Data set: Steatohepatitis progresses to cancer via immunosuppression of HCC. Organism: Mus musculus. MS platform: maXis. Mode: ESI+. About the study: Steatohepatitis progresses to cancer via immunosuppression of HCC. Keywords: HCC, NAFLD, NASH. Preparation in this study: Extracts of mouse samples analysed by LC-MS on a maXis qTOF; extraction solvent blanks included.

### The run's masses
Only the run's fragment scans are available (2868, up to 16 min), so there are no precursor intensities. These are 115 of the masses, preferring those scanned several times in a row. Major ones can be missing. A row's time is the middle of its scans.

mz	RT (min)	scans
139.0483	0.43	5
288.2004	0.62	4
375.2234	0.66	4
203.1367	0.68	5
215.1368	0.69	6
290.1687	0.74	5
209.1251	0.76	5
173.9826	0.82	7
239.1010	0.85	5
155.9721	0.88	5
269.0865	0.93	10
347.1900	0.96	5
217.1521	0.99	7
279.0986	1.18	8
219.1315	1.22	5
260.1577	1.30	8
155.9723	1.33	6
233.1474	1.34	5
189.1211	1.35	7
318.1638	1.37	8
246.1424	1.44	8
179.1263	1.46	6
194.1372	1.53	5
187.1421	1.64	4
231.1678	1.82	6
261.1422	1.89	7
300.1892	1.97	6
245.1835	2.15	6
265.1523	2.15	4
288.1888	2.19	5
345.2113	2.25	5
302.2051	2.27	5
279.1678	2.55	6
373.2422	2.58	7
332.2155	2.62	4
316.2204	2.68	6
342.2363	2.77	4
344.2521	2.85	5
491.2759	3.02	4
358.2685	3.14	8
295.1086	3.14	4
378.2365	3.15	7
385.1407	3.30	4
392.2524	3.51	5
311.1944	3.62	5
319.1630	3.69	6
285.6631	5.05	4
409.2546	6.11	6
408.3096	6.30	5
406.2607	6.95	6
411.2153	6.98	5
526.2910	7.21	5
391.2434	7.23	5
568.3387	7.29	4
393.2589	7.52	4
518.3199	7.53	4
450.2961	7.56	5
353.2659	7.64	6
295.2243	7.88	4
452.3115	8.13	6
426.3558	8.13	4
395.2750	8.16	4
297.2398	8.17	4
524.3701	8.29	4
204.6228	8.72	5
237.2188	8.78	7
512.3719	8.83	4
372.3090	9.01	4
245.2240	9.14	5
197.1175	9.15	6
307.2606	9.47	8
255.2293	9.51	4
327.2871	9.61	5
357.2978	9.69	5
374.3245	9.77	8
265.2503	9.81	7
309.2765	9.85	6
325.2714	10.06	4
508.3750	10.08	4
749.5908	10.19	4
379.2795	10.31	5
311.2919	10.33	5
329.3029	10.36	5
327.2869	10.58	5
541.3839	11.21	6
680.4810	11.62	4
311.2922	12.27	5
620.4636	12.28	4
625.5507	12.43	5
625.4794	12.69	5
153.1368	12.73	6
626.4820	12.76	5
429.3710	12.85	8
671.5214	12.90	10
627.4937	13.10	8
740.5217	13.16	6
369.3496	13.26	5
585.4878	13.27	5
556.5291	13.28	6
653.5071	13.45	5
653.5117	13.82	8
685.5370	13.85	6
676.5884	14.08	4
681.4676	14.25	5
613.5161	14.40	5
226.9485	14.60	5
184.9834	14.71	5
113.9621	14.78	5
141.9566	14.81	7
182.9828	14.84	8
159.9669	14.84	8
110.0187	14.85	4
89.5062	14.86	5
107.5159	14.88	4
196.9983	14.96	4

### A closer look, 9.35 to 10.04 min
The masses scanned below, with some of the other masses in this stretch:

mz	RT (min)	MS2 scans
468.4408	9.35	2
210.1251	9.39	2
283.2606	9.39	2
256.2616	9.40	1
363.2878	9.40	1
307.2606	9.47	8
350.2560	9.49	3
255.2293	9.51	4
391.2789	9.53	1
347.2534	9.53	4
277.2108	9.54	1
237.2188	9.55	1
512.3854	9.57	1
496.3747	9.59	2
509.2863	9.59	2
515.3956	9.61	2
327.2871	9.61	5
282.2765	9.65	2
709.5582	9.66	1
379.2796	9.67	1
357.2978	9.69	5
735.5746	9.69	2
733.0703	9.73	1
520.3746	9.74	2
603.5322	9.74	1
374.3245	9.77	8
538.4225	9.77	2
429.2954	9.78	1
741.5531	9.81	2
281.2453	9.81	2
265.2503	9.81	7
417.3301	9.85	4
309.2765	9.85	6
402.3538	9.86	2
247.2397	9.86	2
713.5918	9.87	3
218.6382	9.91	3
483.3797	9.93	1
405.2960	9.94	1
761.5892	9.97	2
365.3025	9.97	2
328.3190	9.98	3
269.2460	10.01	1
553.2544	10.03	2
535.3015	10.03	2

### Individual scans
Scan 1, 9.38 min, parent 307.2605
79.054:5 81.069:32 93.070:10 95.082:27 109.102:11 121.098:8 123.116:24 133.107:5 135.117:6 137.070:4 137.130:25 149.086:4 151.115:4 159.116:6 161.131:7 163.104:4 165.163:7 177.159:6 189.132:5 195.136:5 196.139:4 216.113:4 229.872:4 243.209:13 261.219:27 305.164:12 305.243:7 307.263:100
Probably FA 18:3 ethyl ester, C20H34O2, as [M+H]+.
Assigned peaks: 307.263 = C20H35O2+ (precursor); 261.219 = C18H29O+ (C2H6O lost); 243.209 = C18H27+; 195.136 = C12H19O2+; 165.163 = C12H21+; 161.131 = C12H17+; 159.116 = C12H15+; 137.130 = C10H17+; 135.117 = C10H15+; 123.116 = C9H15+; 93.070 = C7H9+; 81.069 = C6H9+; 79.054 = C6H7+

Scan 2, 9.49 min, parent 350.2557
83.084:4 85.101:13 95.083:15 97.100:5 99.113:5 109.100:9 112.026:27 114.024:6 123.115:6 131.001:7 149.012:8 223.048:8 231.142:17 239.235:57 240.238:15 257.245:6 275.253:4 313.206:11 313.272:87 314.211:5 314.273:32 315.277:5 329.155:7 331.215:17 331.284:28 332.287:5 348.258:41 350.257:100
Low-mass fragments fit 97.100 C7H13+, 85.101 C6H13+. No formula scored well. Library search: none.

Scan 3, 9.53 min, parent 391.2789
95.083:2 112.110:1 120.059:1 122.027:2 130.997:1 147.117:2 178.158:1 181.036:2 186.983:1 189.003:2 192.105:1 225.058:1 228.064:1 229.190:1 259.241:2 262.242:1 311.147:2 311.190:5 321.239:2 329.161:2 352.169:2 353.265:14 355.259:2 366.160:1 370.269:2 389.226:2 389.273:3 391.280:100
Best ion formula, uncertain: C22H40NaO4+. This ion alone may not settle the call.

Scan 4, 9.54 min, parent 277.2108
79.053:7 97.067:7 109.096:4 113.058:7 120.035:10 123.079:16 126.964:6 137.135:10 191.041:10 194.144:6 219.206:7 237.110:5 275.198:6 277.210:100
The ion is C16H30NaO2+. This ion alone may not settle the call.

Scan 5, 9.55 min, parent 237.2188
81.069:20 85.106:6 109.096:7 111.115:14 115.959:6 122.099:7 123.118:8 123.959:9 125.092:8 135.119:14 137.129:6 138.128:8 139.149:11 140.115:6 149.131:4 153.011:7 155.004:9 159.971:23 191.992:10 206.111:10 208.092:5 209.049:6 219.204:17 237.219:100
Best ion formula, uncertain: C16H29O+. This scan alone may not settle the call.

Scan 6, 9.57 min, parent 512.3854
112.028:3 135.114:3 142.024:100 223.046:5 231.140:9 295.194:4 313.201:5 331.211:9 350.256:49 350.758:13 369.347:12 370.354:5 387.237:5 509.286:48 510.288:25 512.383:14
Best ion formula, uncertain: C29H55NO4P+. This scan alone may not settle the call.
Assigned peaks: 512.383 = C29H55NO4P+ (precursor); 369.347 = C27H45+

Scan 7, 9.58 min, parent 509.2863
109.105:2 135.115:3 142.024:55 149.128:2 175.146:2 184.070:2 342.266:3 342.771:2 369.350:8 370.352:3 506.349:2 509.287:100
Best ion formula, uncertain: C29H42NaO6+. This scan alone may not settle the call.
Assigned peaks: 509.287 = C29H42NaO6+ (precursor); 135.115 = C10H15+

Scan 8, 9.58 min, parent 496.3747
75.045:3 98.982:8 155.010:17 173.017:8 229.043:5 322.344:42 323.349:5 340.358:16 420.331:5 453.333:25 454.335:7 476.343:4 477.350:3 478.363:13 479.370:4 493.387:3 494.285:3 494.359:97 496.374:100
The ion is C25H55NO6P+.

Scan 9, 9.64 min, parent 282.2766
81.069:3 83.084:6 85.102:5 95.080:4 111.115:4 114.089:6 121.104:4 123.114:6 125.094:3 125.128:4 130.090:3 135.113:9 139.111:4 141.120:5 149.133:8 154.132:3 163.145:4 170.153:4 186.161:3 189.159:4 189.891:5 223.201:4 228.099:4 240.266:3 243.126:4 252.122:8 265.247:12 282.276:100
The ion is C18H36NO+.

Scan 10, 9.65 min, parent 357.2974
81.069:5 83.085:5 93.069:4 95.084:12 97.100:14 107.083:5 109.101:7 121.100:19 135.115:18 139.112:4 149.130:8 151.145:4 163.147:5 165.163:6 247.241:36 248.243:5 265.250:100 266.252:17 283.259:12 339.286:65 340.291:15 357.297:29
Lipid MG 18:1 (C21H40O4, [M+H]+), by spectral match.
Assigned peaks: 357.297 = C21H41O4+ (precursor); 339.286 = C21H39O3+ (H2O lost); 283.259 = C18H35O2+ (C3H6O2 lost); 265.250 = C18H33O+ (C3H8O3 lost); 247.241 = C18H31+; 165.163 = C12H21+; 163.147 = C12H19+; 151.145 = C11H19+; 149.130 = C11H17+; 139.112 = C9H15O+; 135.115 = C10H15+; 121.100 = C9H13+; 109.101 = C8H13+; 107.083 = C8H11+; 97.100 = C7H13+; 95.084 = C7H11+; 93.069 = C7H9+; 83.085 = C6H11+; 81.069 = C6H9+

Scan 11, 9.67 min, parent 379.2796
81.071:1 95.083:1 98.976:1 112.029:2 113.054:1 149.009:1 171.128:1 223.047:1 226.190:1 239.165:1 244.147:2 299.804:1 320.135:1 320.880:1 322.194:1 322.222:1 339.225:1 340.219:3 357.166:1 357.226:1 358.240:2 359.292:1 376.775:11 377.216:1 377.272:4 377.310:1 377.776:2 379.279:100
Elutes with scan 10, and the two masses fit one molecule, C21H40O4, as [M+H]+ there and [M+Na]+ here. The ion is then C21H40NaO4+.

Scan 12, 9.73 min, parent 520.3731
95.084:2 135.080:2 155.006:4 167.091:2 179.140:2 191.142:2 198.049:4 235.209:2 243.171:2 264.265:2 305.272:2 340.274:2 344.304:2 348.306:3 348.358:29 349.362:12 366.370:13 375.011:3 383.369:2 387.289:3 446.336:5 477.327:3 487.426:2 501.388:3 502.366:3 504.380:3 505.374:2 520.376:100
Probably LPE O-22:2, C27H54NO6P, as [M+H]+.
Assigned peaks: 520.376 = C27H55NO6P+ (precursor); 477.327 = C25H50O6P+ (C2H5N lost); 446.336 = C24H49NO4P+ (C3H6O2 lost); 387.289 = C25H39O3+; 366.370 = C24H48NO+; 348.358 = C24H46N+; 264.265 = C18H34N+; 243.171 = C17H23O+; 191.142 = C13H19O+; 179.140 = C12H19O+; 135.080 = C9H11O+; 95.084 = C7H11+

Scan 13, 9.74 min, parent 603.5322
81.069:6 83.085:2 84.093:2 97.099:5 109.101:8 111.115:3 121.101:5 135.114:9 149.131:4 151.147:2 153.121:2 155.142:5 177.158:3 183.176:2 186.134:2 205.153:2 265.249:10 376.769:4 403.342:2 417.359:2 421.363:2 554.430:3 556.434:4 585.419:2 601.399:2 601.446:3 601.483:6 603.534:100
Best ion formula, uncertain: C39H71O4+.

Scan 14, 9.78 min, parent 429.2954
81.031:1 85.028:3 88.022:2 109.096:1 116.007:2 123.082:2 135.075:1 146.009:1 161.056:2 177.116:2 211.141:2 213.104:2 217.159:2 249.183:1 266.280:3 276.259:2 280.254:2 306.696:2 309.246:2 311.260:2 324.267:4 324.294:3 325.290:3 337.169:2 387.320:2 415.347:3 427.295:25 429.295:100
Best ion formula, uncertain: C25H42NaO4+. This ion alone may not settle the call.

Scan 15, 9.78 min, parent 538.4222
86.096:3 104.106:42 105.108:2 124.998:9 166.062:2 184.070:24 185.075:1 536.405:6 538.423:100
A weak lead: LPC O-20:0, C28H60NO6P, [M+H]+.
Assigned peaks: 538.423 = C28H61NO6P+ (precursor); 184.070 = C5H15NO4P+; 166.062 = C5H13NO3P+; 124.998 = C2H6O4P+; 104.106 = C5H14NO+; 86.096 = C5H12N+

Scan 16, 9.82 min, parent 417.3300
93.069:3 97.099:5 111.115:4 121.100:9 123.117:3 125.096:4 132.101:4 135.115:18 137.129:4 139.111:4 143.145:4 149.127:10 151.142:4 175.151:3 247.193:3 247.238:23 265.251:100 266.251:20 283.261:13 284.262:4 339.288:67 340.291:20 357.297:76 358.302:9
Tentative formulas, best first: C22H45N2O5+, score 0.53. The first would be C22H44N2O5 as [M+H]+. Assuming C22H45N2O5+: fragments: 357.297 C21H41O4+, 339.288 C21H39O3+, 283.261 C18H35O2+, 265.251 C18H33O+, 149.127 C6H17N2O2+, 139.111 C9H15O+, 135.115 C10H15+, 121.100 C9H13+, 111.115 C8H15+, 97.099 C7H13+. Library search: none.

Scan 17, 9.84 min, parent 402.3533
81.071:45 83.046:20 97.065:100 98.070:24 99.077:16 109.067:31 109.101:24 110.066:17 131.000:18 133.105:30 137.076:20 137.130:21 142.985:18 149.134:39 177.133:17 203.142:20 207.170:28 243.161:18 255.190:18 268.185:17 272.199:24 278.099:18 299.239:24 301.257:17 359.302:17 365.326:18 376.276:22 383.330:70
Low-mass fragments fit 109.101 C8H13+, 97.065 C6H9O+. No formula scored well. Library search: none.

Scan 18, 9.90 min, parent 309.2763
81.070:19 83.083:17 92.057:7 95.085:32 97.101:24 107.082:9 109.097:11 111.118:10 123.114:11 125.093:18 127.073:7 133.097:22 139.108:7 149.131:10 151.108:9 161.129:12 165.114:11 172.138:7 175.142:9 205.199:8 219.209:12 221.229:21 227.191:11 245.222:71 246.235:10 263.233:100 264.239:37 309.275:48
The ion is C20H37O2+.
Assigned peaks: 309.275 = C20H37O2+ (precursor); 263.233 = C18H31O+ (C2H6O lost); 245.222 = C18H29+; 219.209 = C16H27+ (C4H10O2 lost); 149.131 = C11H17+; 127.073 = C7H11O2+; 125.093 = C8H13O+; 97.101 = C7H13+; 95.085 = C7H11+; 83.083 = C6H11+; 81.070 = C6H9+

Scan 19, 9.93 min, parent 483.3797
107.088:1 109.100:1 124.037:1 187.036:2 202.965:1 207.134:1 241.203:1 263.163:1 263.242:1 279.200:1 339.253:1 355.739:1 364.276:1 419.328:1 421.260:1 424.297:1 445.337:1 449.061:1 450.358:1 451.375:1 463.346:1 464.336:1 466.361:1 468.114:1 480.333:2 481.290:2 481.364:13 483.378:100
Best ion formula, uncertain: C30H52NaO3+. This scan alone may not settle the call.

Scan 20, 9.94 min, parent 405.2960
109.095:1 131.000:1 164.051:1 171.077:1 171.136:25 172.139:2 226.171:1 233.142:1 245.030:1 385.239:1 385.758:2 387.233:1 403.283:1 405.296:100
Tentative formulas, best first: C25H41O4+, score 0.17. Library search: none.

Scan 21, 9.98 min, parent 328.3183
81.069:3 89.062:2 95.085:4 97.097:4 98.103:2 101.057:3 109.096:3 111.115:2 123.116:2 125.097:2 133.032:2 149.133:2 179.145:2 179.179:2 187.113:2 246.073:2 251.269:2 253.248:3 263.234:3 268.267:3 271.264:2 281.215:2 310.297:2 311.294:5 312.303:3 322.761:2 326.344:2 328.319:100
The ion is C20H42NO2+.

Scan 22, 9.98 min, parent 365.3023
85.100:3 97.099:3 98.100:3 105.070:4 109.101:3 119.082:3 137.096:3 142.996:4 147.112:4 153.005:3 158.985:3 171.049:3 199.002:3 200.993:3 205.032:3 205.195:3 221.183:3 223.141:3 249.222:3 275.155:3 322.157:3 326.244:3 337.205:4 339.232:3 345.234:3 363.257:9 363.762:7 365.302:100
Best ion formula, uncertain: C23H41O3+. This scan alone may not settle the call.

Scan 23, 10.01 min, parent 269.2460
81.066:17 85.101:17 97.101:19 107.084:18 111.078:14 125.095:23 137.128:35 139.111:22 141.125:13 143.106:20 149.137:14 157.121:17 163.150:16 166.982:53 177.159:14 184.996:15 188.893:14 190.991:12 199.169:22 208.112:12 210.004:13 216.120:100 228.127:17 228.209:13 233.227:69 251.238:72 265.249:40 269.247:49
Best ion formula, uncertain: C17H33O2+. Some main peaks are unassigned, so the spectrum may be mixed.

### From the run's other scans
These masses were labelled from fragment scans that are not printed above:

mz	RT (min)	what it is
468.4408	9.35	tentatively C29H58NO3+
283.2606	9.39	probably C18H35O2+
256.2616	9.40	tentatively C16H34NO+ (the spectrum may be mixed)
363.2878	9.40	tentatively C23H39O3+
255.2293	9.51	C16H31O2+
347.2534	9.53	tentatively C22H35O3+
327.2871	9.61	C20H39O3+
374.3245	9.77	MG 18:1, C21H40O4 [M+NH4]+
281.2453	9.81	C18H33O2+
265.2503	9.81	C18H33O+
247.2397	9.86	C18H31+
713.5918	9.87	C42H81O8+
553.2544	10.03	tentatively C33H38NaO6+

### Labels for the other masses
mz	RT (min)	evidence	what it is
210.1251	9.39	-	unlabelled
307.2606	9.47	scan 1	likely FA 18:3 ethyl ester, C20H34O2 [M+H]+
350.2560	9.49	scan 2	unlabelled
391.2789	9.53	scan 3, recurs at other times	tentatively C22H40NaO4+ (perhaps background, or a peak's tail)
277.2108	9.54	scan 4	probably C16H30NaO2+
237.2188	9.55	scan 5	tentatively C16H29O+
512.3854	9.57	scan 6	tentatively C29H55NO4P+
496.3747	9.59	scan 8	probably C25H55NO6P+
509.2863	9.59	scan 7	tentatively C29H42NaO6+
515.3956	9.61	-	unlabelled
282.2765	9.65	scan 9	probably C18H36NO+
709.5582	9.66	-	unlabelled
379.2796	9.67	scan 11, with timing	probably [M+Na]+ of the molecule that gives 357.2978 (putatively MG 18:1)
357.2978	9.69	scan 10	putatively MG 18:1, C21H40O4 [M+H]+
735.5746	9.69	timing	probably [2M+Na]+ of the molecule that gives 357.2978 (putatively MG 18:1)
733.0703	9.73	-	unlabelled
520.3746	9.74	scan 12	likely LPE O-22:2, C27H54NO6P [M+H]+
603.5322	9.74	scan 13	tentatively C39H71O4+
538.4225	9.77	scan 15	tentatively LPC O-20:0, C28H60NO6P [M+H]+
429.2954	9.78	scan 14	tentatively C25H42NaO4+
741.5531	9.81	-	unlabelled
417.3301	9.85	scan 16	unlabelled
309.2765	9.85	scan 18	C20H37O2+
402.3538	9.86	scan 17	unlabelled
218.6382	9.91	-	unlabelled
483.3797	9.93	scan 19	tentatively C30H52NaO3+
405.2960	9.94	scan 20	unlabelled
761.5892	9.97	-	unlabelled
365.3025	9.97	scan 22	tentatively C23H41O3+
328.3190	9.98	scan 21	probably C20H42NO2+
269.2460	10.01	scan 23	tentatively C17H33O2+ (the spectrum may be mixed)
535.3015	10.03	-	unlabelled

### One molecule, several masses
- At 9.69 min, 3 masses probably come from one molecule, putatively MG 18:1 (C21H40O4): 357.2978 [M+H]+, 379.2796 [M+Na]+ and 735.5746 [2M+Na]+.